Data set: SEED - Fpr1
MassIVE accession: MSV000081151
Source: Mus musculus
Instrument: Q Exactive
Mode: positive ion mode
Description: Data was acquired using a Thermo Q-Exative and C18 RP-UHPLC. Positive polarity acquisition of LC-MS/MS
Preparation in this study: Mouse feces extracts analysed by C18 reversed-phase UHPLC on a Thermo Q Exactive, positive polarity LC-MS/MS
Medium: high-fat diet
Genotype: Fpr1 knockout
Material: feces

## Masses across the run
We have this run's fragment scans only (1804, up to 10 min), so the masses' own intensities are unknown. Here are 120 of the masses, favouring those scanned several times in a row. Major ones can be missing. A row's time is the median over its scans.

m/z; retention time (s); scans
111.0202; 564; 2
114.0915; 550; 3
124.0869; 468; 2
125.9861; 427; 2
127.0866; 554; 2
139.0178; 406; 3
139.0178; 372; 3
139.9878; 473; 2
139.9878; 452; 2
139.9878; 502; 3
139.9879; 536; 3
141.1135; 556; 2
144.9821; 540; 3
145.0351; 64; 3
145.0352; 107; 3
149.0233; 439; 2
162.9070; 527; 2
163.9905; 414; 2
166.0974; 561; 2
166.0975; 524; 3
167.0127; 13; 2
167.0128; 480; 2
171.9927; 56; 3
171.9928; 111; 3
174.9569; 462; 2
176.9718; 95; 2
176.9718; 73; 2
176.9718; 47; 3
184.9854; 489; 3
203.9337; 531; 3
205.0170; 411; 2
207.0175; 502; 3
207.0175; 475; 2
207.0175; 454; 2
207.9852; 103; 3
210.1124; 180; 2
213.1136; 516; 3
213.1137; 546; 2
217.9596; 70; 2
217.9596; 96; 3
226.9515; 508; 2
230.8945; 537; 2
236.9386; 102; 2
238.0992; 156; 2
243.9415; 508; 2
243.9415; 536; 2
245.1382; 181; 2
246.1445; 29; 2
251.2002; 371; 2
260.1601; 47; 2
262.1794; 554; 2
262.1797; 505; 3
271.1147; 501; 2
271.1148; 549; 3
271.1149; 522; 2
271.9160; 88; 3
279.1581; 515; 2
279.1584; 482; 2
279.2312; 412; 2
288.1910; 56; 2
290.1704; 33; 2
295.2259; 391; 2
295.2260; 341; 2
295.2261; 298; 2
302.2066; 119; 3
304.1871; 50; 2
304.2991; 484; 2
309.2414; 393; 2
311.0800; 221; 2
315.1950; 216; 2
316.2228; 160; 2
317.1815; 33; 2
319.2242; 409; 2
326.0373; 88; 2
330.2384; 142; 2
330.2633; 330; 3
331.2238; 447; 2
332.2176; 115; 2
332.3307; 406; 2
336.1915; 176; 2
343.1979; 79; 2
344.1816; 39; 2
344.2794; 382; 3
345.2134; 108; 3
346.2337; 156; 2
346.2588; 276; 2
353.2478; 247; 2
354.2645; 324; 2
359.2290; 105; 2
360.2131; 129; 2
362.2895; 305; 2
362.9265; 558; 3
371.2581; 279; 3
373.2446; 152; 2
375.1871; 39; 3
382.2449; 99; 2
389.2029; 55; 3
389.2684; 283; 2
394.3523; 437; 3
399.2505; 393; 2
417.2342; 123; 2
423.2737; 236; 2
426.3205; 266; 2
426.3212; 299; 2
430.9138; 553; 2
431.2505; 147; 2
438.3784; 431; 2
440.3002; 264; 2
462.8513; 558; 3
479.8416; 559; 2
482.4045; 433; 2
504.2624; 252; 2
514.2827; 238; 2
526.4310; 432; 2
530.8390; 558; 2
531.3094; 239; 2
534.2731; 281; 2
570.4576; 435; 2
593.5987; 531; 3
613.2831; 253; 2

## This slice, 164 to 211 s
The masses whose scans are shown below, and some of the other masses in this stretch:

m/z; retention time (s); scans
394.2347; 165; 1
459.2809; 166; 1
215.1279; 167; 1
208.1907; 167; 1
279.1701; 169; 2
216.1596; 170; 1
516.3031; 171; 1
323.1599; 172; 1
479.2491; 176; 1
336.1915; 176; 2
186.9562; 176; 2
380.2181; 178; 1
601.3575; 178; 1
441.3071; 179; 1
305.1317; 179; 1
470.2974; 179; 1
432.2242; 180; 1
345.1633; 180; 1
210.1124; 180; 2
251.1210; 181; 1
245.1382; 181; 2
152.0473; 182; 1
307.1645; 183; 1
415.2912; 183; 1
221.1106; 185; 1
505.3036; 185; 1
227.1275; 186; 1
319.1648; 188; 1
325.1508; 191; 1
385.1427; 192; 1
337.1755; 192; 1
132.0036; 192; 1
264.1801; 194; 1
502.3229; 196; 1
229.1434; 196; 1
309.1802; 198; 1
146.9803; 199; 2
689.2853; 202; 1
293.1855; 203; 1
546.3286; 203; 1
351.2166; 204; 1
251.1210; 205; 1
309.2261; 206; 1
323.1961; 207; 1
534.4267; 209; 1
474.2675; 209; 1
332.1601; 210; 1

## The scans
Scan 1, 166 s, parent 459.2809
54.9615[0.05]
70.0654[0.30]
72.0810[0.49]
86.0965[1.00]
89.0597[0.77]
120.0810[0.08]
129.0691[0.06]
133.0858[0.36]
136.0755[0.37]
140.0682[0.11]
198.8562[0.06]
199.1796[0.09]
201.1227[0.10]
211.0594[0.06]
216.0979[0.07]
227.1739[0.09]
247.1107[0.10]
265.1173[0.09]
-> Ion C21H39N4O7+, likely [M+H]+ of C21H38N4O7; structure open. This scan alone may not settle the call.
Annotated peaks:
70.0654: C4H8N+
72.0810: C4H10N+
86.0965: C5H12N+
89.0597: C4H9O2+
120.0810: C8H10N+
129.0691: C10H9+
133.0858: C6H13O3+
136.0755: C8H10NO+
199.1796: C11H23N2O+
201.1227: C9H17N2O3+
211.0594: C10H11O5+
216.0979: C8H14N3O4+

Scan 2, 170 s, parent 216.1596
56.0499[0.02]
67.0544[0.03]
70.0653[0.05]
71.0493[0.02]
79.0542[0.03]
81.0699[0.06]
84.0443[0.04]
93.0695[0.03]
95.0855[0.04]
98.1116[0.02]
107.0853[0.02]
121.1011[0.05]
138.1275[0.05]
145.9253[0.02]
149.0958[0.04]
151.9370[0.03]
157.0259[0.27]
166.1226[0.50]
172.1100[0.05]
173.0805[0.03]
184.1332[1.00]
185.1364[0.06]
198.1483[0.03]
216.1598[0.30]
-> Ion C11H22NO3+, likely [M+H]+ of C11H21NO3; structure open.
Annotated peaks:
70.0653: C4H8N+
81.0699: C6H9+
84.0443: C4H6NO+
121.1011: C9H13+
138.1275: C9H16N+
166.1226: C10H16NO+
184.1332: C10H18NO2+
216.1598: C11H22NO3+ precursor

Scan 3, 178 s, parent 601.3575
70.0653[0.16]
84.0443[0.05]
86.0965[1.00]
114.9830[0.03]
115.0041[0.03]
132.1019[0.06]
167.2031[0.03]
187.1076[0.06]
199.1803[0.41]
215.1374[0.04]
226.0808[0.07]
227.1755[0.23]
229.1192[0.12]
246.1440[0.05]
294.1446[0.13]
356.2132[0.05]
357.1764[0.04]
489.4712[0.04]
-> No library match. No confident formula. Small ions: 132.1019 C6H14NO2+, 86.0965 C5H12N+, 84.0443 C4H6NO+, 70.0653 C4H8N+. Possible markers: 86.0965 (leucine or isoleucine immonium), 70.0653 (proline immonium).

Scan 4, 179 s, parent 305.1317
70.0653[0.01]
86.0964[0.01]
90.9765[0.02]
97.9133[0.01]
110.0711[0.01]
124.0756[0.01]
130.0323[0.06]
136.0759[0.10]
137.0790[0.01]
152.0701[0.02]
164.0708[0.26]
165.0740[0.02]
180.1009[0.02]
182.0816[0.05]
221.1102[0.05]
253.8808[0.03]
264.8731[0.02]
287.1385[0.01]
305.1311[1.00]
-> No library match. Formula candidates: C16H21N2O2S+ 0.48. Small ions: 136.0759 C8H10NO+, 86.0964 C5H12N+, 70.0653 C4H8N+. Possible markers: 136.0759 (tyrosine immonium).

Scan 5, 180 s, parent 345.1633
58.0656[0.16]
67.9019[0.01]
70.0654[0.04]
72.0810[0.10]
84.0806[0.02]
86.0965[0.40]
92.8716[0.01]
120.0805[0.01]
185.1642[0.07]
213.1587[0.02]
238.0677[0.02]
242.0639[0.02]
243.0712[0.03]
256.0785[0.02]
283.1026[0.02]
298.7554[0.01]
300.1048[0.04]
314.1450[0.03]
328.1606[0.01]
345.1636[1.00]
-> Ion formula probably C19H25N2O2S+.
Annotated peaks:
58.0656: C3H8N+
70.0654: C4H8N+
72.0810: C4H10N+
84.0806: C5H10N+
86.0965: C5H12N+
242.0639: C14H12NOS+
256.0785: C15H14NOS+
300.1048: C17H18NO2S+
345.1636: C19H25N2O2S+ precursor

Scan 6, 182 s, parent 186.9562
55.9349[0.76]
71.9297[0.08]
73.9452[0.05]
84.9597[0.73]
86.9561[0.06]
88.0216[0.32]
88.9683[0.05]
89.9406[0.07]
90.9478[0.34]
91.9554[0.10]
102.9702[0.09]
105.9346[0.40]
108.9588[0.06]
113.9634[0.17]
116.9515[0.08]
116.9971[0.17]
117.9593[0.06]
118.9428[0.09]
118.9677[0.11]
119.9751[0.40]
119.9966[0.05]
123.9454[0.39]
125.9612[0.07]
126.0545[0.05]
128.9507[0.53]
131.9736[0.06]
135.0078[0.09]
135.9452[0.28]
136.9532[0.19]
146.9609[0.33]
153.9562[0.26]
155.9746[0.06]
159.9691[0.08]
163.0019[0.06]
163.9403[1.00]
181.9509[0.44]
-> Likely inorganic or metal-containing ion.

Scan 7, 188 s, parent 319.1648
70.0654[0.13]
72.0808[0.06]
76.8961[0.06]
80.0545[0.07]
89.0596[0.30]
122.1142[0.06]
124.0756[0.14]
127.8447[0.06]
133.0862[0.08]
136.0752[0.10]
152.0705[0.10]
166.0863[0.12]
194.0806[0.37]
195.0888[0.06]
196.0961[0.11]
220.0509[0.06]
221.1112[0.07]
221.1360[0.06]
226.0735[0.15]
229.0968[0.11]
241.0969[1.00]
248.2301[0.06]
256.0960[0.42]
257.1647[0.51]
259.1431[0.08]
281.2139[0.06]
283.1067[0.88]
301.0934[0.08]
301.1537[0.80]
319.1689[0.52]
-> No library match. No confident formula. Neutral losses: H2O to 301.1537. Small ions: 152.0705 C8H10NO2+, 133.0862 C6H13O3+, 124.0756 C7H10NO+, 89.0596 C4H9O2+, 72.0808 C4H10N+, 70.0654 C4H8N+. Possible markers: 89.0596 (polyethylene glycol unit).

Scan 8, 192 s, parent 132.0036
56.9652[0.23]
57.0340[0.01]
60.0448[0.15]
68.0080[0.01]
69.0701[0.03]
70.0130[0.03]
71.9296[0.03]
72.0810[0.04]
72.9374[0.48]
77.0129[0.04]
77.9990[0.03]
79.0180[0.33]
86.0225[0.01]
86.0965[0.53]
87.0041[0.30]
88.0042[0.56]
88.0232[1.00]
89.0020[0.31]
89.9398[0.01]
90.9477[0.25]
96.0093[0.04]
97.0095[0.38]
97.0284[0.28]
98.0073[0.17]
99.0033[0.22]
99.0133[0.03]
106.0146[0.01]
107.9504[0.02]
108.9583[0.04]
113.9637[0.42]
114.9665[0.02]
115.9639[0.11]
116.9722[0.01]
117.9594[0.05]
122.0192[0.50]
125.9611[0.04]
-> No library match. No confident formula.

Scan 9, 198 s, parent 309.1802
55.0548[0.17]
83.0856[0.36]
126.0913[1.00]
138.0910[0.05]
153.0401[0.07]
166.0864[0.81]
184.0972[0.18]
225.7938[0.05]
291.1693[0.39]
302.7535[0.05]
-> Formula C16H24N2O4 ([M+H]+), rings plus double bonds: 6. No structure assigned.
Annotated peaks:
55.0548: C4H7+
83.0856: C6H11+
126.0913: C7H12NO+
138.0910: C8H12NO+
166.0864: C9H12NO2+
184.0972: C9H14NO3+
291.1693: C16H23N2O3+

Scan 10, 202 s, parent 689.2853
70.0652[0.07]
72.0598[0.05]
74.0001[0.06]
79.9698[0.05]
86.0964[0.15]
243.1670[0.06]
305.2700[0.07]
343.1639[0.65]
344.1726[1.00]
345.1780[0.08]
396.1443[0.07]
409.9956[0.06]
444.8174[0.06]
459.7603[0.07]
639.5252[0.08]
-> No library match. No confident formula. Small ions: 86.0964 C5H12N+, 70.0652 C4H8N+.

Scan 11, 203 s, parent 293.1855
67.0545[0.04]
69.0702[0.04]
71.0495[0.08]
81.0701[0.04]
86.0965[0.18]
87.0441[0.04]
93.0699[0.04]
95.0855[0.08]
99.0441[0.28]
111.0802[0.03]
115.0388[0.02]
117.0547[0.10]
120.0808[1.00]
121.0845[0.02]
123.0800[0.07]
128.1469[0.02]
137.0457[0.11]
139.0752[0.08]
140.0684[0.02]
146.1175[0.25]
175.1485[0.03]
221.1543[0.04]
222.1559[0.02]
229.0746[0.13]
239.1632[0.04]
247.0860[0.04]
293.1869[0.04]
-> Ion C16H25N2O3+, likely [M+H]+ of C16H24N2O3; structure open.
Possible structures for C16H24N2O3 [M+H]+ (probability):
COC(=O)C(CC(C)C)NC(=O)C(N)Cc1ccccc1 20%
none of these 80%
Annotated peaks:
71.0495: C4H7O+
86.0965: C5H12N+
95.0855: C7H11+
99.0441: C5H7O2+
117.0547: C5H9O3+
120.0808: C8H10N+
123.0800: C8H11O+
139.0752: C8H11O2+
146.1175: C7H16NO2+
293.1869: C16H25N2O3+ precursor

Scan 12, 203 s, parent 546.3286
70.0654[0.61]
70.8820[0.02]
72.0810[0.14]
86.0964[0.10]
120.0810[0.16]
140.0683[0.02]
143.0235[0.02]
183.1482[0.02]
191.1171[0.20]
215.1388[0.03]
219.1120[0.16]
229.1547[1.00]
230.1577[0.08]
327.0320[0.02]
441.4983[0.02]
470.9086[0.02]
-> The ion is C28H44N5O6+.
Annotated peaks:
70.0654: C4H8N+
72.0810: C4H10N+
86.0964: C5H12N+
120.0810: C8H10N+
191.1171: C11H15N2O+
219.1120: C12H15N2O2+
229.1547: C11H21N2O3+

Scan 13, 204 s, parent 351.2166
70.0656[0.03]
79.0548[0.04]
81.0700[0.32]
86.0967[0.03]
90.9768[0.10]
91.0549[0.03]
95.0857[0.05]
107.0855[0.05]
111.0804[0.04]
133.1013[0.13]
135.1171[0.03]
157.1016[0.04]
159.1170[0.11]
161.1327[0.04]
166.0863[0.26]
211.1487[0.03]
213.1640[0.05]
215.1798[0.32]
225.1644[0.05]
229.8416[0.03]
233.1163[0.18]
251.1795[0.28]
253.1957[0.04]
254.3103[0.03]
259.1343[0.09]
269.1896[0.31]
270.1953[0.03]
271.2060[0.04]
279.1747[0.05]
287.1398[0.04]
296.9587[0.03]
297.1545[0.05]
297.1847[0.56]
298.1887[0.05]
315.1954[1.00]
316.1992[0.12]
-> Ion C20H31O5+, likely [M+H]+ of C20H30O5; structure open.
Annotated peaks:
81.0700: C6H9+
95.0857: C7H11+
107.0855: C8H11+
133.1013: C10H13+
157.1016: C12H13+
159.1170: C12H15+
161.1327: C12H17+
213.1640: C16H21+
215.1798: C16H23+
225.1644: C17H21+
233.1163: C14H17O3+
251.1795: C19H23+
253.1957: C19H25+
269.1896: C19H25O+
279.1747: C20H23O+
297.1847: C20H25O2+
315.1954: C20H27O3+

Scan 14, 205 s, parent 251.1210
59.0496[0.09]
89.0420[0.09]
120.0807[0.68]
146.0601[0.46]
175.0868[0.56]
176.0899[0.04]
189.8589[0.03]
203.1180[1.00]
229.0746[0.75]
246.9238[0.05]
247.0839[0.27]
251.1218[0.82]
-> Ion formula probably C13H19N2OS+.
Annotated peaks:
59.0496: C3H7O+
89.0420: C4H9S+
120.0807: C8H10N+
146.0601: C9H8NO+
175.0868: C10H11N2O+
203.1180: C12H15N2O+
251.1218: C13H19N2OS+ precursor

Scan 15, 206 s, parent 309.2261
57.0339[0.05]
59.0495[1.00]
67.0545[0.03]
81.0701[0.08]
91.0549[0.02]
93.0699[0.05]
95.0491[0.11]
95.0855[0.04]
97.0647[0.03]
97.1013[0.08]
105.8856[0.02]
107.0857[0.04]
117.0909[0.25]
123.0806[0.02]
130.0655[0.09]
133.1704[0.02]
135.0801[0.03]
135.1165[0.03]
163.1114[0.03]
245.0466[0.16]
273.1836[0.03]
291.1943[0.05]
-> Ion C15H33O6+, likely [M+H]+ of C15H32O6; structure open. Class: Organooxygen compounds.
Possible structures for C15H32O6 [M+H]+ (probability):
PPG (5), CC(O)COC(C)COC(C)COC(C)COC(C)CO 28%
CC(O)COCC(C)OC(C)COCC(C)OC(C)CO 8%
CC(O)COC(C)COCC(C)OCC(C)OCC(C)O 4%
OCCCOCCCOCCCOCCCOCCCO 3%
none of these 57%
Annotated peaks:
57.0339: C3H5O+
59.0495: C3H7O+
81.0701: C6H9+
93.0699: C7H9+
95.0491: C6H7O+
95.0855: C7H11+
97.1013: C7H13+
117.0909: C6H13O2+

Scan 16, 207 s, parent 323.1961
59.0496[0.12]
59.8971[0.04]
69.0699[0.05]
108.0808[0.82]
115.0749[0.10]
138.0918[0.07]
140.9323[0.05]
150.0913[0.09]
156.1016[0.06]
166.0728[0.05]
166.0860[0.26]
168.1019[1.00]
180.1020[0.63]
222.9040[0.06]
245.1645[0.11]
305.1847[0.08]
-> Ion formula probably C17H27N2O4+.
Annotated peaks:
59.0496: C3H7O+
69.0699: C5H9+
108.0808: C7H10N+
115.0749: C6H11O2+
138.0918: C8H12NO+
150.0913: C9H12NO+
156.1016: C8H14NO2+
166.0860: C9H12NO2+
168.1019: C9H14NO2+
180.1020: C10H14NO2+
245.1645: C15H21N2O+

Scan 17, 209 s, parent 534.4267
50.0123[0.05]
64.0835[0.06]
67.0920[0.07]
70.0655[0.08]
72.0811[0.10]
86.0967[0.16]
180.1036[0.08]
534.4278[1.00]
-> The ion is C31H56N3O4+. This scan alone may not settle the call.
Annotated peaks:
70.0655: C4H8N+
72.0811: C4H10N+
86.0967: C5H12N+
534.4278: C31H56N3O4+ precursor

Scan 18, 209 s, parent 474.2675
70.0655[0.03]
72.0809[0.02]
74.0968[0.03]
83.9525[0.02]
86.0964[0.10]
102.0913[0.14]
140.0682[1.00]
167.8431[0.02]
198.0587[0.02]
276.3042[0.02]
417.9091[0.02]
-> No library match. Formula candidates: C21H41NNaO9+ 0.33. Small ions: 102.0913 C5H12NO+, 86.0964 C5H12N+.

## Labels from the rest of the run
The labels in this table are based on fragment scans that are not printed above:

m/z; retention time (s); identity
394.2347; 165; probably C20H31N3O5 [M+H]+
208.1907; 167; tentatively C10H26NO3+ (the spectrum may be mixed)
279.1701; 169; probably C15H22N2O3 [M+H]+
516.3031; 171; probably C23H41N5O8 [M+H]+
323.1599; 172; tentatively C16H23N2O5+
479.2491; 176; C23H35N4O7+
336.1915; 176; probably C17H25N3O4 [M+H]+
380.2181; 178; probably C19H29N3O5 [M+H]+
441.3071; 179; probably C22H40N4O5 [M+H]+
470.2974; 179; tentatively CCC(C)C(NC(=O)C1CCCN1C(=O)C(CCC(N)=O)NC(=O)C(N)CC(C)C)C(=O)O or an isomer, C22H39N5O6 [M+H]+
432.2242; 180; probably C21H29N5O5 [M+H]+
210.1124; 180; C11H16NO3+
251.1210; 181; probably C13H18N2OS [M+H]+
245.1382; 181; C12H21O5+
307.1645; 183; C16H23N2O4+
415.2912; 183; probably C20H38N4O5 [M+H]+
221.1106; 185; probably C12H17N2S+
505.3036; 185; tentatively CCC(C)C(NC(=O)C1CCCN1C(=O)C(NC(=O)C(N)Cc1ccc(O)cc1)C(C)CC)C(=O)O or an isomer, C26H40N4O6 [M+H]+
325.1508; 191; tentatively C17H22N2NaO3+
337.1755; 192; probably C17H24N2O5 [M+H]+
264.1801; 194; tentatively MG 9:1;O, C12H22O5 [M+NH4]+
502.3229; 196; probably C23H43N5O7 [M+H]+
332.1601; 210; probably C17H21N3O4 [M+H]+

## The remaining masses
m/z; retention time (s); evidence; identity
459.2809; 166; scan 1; probably C21H38N4O7 [M+H]+
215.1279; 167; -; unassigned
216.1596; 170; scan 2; probably C11H21NO3 [M+H]+
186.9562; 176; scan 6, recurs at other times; probably an inorganic or metal-containing ion (perhaps background, or a peak's tail)
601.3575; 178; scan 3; unassigned
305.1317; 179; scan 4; unassigned
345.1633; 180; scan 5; tentatively C19H25N2O2S+
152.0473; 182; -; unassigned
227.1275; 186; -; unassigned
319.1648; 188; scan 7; unassigned
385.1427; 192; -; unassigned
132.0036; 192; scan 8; unassigned
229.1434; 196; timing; probably [M+H-H2O]+ of the molecule that gives 264.1801 (tentatively MG 9:1;O)
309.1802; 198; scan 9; probably C16H24N2O4 [M+H]+
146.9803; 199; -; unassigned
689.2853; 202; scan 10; unassigned
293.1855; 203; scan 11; probably C16H24N2O3 [M+H]+
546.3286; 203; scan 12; C28H44N5O6+
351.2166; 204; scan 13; probably C20H30O5 [M+H]+
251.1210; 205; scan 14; tentatively C13H19N2OS+
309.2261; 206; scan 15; probably C15H32O6 [M+H]+
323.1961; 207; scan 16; tentatively C17H27N2O4+
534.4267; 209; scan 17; probably C31H56N3O4+
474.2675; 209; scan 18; unassigned

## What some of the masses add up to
- At 194 s, 2 masses probably come from one molecule, tentatively MG 9:1;O (C12H22O5): 264.1801 [M+NH4]+ and 229.1434 [M+H-H2O]+.